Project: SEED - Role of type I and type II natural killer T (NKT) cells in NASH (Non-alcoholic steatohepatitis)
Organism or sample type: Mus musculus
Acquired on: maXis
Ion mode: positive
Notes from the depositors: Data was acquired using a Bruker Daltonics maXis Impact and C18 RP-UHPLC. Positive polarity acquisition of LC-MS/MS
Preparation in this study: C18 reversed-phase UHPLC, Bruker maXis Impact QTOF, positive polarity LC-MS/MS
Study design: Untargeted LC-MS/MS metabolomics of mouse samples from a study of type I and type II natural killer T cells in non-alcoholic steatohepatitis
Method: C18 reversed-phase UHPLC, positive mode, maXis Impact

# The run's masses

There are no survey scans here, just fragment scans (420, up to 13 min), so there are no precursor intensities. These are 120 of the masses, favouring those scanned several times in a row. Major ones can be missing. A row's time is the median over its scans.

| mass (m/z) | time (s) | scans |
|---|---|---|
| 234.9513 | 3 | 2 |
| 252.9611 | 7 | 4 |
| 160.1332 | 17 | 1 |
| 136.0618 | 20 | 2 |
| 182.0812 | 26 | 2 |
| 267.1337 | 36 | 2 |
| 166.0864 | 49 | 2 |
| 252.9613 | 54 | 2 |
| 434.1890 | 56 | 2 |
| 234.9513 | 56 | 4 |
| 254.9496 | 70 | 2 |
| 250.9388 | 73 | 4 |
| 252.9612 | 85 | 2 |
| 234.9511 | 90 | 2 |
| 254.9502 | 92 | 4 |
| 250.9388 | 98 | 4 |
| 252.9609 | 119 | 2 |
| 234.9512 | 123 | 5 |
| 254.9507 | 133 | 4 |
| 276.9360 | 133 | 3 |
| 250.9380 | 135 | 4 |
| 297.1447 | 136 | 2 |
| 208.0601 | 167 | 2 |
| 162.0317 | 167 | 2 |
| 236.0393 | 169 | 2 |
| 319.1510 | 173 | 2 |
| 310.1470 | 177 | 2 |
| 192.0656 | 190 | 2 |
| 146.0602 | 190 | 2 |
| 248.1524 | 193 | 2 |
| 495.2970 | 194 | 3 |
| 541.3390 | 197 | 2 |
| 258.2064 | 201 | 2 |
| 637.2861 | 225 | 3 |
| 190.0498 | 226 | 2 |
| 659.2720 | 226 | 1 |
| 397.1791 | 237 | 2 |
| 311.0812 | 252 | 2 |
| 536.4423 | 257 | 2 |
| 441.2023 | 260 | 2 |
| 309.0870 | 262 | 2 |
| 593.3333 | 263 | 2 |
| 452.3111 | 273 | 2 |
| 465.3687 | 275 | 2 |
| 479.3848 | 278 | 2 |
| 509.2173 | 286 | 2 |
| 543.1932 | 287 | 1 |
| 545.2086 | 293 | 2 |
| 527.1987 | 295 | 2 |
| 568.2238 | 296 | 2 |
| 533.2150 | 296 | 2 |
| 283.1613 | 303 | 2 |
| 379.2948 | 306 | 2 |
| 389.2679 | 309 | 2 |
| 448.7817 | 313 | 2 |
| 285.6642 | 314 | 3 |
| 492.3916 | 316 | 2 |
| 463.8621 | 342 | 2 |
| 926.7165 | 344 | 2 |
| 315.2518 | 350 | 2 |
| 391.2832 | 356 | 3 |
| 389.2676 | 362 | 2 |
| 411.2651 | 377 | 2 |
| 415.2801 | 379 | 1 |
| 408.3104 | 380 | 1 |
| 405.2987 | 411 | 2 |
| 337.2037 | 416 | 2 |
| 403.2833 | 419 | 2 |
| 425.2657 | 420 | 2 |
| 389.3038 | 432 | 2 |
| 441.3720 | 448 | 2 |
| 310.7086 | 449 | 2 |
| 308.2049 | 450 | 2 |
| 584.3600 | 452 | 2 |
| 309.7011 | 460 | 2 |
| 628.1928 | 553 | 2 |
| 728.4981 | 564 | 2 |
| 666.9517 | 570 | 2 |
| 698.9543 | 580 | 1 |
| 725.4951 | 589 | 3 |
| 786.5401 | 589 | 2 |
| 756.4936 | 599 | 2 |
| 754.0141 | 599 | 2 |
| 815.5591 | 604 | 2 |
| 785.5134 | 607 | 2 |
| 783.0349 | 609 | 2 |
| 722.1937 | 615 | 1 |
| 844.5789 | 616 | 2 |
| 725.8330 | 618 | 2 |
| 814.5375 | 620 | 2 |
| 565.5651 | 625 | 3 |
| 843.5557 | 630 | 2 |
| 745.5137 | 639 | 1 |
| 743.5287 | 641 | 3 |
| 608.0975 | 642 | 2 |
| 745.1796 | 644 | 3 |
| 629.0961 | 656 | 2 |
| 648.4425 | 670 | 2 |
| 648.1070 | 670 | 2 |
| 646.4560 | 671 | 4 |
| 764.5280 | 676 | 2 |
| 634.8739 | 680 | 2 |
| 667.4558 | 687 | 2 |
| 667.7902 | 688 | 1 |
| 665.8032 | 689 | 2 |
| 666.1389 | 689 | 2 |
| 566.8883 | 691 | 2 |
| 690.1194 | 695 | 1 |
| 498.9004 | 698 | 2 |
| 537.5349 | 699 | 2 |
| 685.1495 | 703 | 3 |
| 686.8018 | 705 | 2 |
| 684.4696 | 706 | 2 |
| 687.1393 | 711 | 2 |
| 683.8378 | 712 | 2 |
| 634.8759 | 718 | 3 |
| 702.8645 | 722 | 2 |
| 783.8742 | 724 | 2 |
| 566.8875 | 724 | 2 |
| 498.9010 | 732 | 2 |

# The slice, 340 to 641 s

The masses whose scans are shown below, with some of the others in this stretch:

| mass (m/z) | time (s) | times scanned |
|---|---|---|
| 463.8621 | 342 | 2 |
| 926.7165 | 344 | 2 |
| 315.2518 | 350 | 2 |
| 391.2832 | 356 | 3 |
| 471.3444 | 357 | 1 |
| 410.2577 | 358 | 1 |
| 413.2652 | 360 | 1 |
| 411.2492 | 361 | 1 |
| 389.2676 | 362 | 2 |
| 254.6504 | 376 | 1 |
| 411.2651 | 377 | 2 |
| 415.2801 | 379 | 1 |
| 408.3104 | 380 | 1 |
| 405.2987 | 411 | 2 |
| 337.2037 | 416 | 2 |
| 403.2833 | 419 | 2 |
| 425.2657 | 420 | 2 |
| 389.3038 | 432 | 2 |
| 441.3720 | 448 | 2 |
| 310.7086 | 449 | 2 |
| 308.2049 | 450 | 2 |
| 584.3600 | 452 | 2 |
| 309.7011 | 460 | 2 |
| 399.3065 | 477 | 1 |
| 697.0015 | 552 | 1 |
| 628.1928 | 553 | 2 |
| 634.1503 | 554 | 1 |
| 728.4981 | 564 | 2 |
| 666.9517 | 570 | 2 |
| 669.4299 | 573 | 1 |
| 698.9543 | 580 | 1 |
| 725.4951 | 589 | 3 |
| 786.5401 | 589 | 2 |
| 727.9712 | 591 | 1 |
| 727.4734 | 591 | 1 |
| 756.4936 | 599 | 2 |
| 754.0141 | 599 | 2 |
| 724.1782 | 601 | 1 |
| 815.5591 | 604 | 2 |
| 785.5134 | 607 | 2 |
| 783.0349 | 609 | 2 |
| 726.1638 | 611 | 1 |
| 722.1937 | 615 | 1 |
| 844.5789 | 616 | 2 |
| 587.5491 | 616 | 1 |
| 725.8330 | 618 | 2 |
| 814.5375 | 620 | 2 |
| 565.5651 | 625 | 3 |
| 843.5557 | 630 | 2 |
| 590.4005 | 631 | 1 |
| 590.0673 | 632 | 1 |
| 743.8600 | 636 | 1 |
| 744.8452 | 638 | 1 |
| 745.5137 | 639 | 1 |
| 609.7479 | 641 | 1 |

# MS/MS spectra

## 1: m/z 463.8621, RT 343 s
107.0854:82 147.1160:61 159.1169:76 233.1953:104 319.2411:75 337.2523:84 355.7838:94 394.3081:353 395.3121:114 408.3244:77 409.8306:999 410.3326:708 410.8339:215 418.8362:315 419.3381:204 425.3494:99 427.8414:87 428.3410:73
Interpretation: Losses from the precursor: 3 H2O to 409.8306. Fragments with one fitting formula: 159.1169 C12H15+, 107.0854 C8H11+.

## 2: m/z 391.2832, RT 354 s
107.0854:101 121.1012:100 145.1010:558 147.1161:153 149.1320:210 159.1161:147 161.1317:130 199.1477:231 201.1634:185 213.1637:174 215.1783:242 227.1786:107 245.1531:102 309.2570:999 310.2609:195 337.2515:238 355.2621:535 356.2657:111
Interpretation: [M+H]+ of 12-Ketolithocholic acid (C24H38O4); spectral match. CC(CCC(=O)O)C1CCC2C3CCC4CC(O)CCC4(C)C3CC(=O)C12C. (Lipids and lipid-like molecules / Steroids and steroid derivatives).
Assigned peaks:
m/z 355.2621 C24H35O2+ loss of 2 H2O
m/z 337.2515 C24H33O+ loss of 3 H2O
m/z 309.2570 C23H33+
m/z 245.1531 C16H21O2+
m/z 227.1786 C17H23+
m/z 215.1783 C16H23+
m/z 213.1637 C16H21+
m/z 201.1634 C15H21+
m/z 199.1477 C15H19+
m/z 161.1317 C12H17+
m/z 159.1161 C12H15+
m/z 149.1320 C11H17+
m/z 147.1161 C11H15+
m/z 145.1010 C11H13+
m/z 121.1012 C9H13+
m/z 107.0854 C8H11+

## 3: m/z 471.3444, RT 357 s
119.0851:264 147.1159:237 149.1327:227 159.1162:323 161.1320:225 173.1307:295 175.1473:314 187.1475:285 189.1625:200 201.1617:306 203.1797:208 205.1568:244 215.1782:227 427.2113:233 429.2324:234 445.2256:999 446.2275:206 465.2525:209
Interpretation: Ion formula C30H47O4+; adduct and structure open. Estimated probability 0.99.
Assigned peaks:
m/z 215.1782 C16H23+
m/z 205.1568 C14H21O+
m/z 203.1797 C15H23+
m/z 189.1625 C14H21+
m/z 187.1475 C14H19+
m/z 175.1473 C13H19+
m/z 161.1320 C12H17+
m/z 159.1162 C12H15+
m/z 149.1327 C11H17+
m/z 147.1159 C11H15+
m/z 119.0851 C9H11+

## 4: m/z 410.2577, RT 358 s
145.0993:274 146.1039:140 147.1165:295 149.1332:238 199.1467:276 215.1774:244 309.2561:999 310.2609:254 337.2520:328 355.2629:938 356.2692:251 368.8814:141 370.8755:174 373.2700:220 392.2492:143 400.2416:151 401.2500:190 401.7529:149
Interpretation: Losses from the precursor: H2O to 392.2492. Fragments with one fitting formula: 149.1332 C11H17+.

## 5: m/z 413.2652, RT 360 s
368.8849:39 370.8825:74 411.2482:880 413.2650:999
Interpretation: Elutes with scan 2, and the two masses fit one molecule, C24H38O4, as [M+H]+ there and [M+Na]+ here. That would make the ion C24H38NaO4+.

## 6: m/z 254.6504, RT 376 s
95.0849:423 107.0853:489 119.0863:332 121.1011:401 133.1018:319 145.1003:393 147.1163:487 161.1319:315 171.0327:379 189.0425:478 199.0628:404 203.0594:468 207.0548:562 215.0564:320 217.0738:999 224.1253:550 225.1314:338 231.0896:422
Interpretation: Unassigned.

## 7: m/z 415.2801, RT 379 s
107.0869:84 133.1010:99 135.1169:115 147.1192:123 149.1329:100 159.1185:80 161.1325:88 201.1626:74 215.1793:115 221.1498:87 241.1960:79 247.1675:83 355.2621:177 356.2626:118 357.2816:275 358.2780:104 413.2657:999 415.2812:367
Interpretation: Ion formula C24H40NaO4+; adduct and structure open.

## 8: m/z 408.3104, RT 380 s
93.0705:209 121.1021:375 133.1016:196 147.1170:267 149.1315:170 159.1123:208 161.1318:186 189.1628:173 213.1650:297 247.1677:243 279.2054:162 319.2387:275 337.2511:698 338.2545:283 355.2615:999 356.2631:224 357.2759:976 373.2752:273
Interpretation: Tentatively 7alpha-hydroxy-3-oxo-5beta-cholan-24-oate, CC(CCC(=O)O)C1CCC2C3C(O)CC4CC(=O)CCC4(C)C3CCC12C or a related isomer (C24H38O4, [M+NH4]+). Estimated probability 0.65. Likely class: Steroids and steroid derivatives.
Assigned peaks:
m/z 373.2752 C24H37O3+ loss of H2O + NH3
m/z 355.2615 C24H35O2+ loss of 2 H2O + NH3
m/z 337.2511 C24H33O+
m/z 247.1677 C16H23O2+
m/z 213.1650 C16H21+
m/z 189.1628 C14H21+
m/z 161.1318 C12H17+
m/z 149.1315 C11H17+
m/z 147.1170 C11H15+
m/z 133.1016 C10H13+
m/z 121.1021 C9H13+
m/z 93.0705 C7H9+
Structure candidates for C24H38O4 [M+NH4]+, most likely first:
7alpha-hydroxy-3-oxo-5beta-cholan-24-oate, CC(CCC(=O)O)C1CCC2C3C(O)CC4CC(=O)CCC4(C)C3CCC12C, p=0.39
12alpha-hydroxy-3-oxo-5beta-cholan-24-oate, CC(CCC(=O)O)C1CCC2C3CCC4CC(=O)CCC4(C)C3CC(O)C12C, p=0.24
3beta-Hydroxy-11-oxo-5beta-cholan-24-oic Acid, CC(CCC(=O)O)C1CCC2C3CCC4CC(O)CCC4(C)C3C(=O)CC12C, p=0.06
CC(CCC(=O)O)C1CCC2C3CC(=O)C4CC(O)CCC4(C)C3CCC12C, p=0.05
none of these, p=0.26

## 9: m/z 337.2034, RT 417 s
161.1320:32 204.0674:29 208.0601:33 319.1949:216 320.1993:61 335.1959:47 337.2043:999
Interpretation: Candidate ion formulas, none certain: C19H30ClN2O+ 0.39; C16H33O5S+ 0.08. Losses from the precursor: H2O to 319.1949.

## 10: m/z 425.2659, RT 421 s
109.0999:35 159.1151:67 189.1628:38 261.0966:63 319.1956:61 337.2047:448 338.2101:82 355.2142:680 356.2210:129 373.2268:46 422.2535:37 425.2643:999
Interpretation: Ion formula probably C25H38NaO4+. This scan alone may not settle the call. Much of the strong signal is not assigned to this ion.

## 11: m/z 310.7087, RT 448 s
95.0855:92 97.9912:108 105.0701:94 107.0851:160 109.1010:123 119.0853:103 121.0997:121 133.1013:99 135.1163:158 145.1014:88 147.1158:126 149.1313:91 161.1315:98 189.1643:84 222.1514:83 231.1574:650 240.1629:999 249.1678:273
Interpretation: Fragments with one fitting formula: 109.1010 C8H13+, 105.0701 C8H9+, 95.0855 C7H11+.

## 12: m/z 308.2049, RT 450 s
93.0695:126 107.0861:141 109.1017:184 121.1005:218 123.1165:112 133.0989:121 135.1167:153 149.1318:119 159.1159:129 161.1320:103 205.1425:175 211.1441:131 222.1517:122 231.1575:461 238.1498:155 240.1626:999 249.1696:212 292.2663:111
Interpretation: Fragments with one fitting formula: 135.1167 C10H15+, 109.1017 C8H13+, 107.0861 C8H11+.

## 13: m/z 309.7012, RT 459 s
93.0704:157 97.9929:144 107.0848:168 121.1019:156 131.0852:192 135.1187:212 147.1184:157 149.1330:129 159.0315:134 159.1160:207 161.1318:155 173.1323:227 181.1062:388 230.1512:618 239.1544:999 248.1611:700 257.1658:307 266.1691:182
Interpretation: Fragments with one fitting formula: 93.0704 C7H9+.

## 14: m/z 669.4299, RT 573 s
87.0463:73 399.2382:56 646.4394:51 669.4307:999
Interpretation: Ion formula probably C40H61O8+. This scan alone may not settle the call.

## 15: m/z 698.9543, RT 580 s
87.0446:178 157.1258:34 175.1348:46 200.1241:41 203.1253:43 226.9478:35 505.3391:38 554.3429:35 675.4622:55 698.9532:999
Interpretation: Likely siloxane background ion. This scan alone may not settle the call. Estimated probability 0.88.

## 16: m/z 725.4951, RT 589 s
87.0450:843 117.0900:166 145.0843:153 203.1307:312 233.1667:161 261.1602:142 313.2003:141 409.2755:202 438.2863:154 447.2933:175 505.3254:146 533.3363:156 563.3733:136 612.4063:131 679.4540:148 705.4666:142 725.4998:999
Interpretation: Losses from the precursor: C2H6O to 679.4540. Fragments with one fitting formula: 87.0450 C4H7O2+.

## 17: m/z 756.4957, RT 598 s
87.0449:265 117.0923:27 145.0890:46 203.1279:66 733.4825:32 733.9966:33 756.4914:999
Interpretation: Fragments with one fitting formula: 117.0923 C6H13O2+, 87.0449 C4H7O2+.

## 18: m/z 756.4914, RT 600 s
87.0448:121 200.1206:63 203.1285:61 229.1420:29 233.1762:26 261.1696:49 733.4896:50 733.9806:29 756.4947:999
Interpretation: Candidate ion formulas, none certain: C37H74NO12S+ 0.09; C40H70NO12+ 0.08. Fragments with one fitting formula: 87.0448 C4H7O2+.

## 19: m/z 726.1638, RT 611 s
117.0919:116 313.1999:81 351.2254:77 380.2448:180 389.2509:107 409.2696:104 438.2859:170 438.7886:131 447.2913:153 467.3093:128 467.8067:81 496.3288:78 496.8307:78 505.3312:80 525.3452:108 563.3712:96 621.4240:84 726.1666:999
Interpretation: Fragments with one fitting formula: 117.0919 C6H13O2+.

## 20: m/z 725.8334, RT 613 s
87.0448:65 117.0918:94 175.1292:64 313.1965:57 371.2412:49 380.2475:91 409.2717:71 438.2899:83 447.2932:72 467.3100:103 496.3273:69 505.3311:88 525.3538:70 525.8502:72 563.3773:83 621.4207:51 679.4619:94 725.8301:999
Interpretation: Fragments with one fitting formula: 117.0918 C6H13O2+, 87.0448 C4H7O2+.

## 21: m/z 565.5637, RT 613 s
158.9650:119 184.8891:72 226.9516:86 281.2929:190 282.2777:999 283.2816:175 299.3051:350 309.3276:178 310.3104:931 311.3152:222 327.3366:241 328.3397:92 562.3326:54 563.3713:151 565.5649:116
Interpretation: [M+H]+ of C36H72N2O2; probably N-[2-(hexadecanoylamino)ethyl]octadecanamide, CCCCCCCCCCCCCCCCCC(=O)NCCNC(=O)CCCCCCCCCCCCCCC or a near isomer. Estimated probability 0.73. Likely class: Fatty Acyls.
Assigned peaks:
m/z 565.5649 C36H73N2O2+ precursor
m/z 327.3366 C20H43N2O+
m/z 310.3104 C20H40NO+
m/z 309.3276 C20H41N2+
m/z 299.3051 C18H39N2O+
m/z 282.2777 C18H36NO+
m/z 281.2929 C18H37N2+

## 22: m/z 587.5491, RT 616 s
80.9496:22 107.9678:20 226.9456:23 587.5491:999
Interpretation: Ion formula C36H72N2NaO2+; adduct and structure open. Another ion of the same compound would help confirm this.

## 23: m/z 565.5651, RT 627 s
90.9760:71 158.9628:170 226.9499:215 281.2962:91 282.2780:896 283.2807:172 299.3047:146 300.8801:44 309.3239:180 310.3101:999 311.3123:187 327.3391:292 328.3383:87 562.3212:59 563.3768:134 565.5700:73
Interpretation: [M+H]+ of C36H72N2O2; probably N-[2-(hexadecanoylamino)ethyl]octadecanamide, CCCCCCCCCCCCCCCCCC(=O)NCCNC(=O)CCCCCCCCCCCCCCC or a near isomer. Estimated probability 0.72.
Assigned peaks:
m/z 565.5700 C36H73N2O2+ precursor
m/z 327.3391 C20H43N2O+
m/z 310.3101 C20H40NO+
m/z 309.3239 C20H41N2+
m/z 299.3047 C18H39N2O+
m/z 282.2780 C18H36NO+
m/z 281.2962 C18H37N2+

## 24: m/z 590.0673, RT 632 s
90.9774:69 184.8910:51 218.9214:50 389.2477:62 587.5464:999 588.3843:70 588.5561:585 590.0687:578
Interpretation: Likely inorganic or metal-containing ion. This scan alone may not settle the call. Estimated probability 0.78.

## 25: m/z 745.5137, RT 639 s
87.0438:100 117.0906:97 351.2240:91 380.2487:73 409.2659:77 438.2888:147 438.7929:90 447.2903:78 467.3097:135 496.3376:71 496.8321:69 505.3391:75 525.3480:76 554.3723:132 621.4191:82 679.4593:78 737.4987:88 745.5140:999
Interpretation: Fragments with one fitting formula: 87.0438 C4H7O2+.

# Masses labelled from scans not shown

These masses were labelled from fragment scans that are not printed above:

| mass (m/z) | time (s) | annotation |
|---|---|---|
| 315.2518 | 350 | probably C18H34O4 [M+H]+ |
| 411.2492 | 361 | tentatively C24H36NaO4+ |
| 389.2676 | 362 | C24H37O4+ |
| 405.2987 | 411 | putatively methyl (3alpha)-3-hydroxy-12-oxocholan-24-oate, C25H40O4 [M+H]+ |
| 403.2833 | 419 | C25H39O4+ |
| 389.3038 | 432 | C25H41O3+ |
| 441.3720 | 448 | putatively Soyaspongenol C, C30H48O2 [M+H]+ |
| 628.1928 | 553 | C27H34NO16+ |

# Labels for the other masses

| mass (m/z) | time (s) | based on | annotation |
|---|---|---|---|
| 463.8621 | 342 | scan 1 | unlabelled |
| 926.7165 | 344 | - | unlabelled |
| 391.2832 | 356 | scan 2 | putatively 12-Ketolithocholic acid, C24H38O4 [M+H]+ |
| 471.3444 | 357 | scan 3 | C30H47O4+ |
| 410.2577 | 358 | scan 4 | unlabelled |
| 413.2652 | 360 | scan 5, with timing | probably [M+Na]+ of the molecule that gives 391.2832 (putatively 12-Ketolithocholic acid) |
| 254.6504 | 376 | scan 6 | unlabelled |
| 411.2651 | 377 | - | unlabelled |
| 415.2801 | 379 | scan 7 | probably C24H40NaO4+ |
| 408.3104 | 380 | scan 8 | tentatively 7alpha-hydroxy-3-oxo-5beta-cholan-24-oate or an isomer, C24H38O4 [M+NH4]+ |
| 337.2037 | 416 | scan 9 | unlabelled |
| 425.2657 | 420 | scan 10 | tentatively C25H38NaO4+ (the spectrum may be mixed) |
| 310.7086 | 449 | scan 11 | unlabelled |
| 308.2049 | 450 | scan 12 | unlabelled |
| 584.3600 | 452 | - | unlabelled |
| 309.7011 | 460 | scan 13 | unlabelled |
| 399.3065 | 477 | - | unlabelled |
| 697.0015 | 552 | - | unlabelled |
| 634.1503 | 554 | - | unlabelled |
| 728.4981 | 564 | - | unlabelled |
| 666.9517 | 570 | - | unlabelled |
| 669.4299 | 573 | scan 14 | tentatively C40H61O8+ |
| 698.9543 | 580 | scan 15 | probably a siloxane background ion |
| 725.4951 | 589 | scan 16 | unlabelled |
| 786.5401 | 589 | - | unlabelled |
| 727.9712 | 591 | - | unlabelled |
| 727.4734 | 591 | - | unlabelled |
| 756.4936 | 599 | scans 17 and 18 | unlabelled |
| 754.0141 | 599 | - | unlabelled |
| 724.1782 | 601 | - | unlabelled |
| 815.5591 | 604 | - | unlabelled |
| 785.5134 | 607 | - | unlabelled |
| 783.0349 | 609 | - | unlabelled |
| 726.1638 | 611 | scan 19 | unlabelled |
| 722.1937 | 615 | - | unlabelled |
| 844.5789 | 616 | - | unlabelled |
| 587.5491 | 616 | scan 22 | probably C36H72N2NaO2+ |
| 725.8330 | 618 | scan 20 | unlabelled |
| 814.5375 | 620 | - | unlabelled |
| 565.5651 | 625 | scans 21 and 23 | likely N-[2-(hexadecanoylamino)ethyl]octadecanamide or an isomer, C36H72N2O2 [M+H]+, usually a lab contaminant |
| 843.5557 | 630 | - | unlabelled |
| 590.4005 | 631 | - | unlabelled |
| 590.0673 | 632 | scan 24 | probably an inorganic or metal-containing ion |
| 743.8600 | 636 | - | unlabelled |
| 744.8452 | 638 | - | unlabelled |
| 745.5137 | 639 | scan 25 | unlabelled |
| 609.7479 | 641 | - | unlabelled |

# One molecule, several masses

- At 356 s, 2 masses probably come from one molecule, putatively 12-Ketolithocholic acid (C24H38O4): 391.2832 [M+H]+ and 413.2652 [M+Na]+.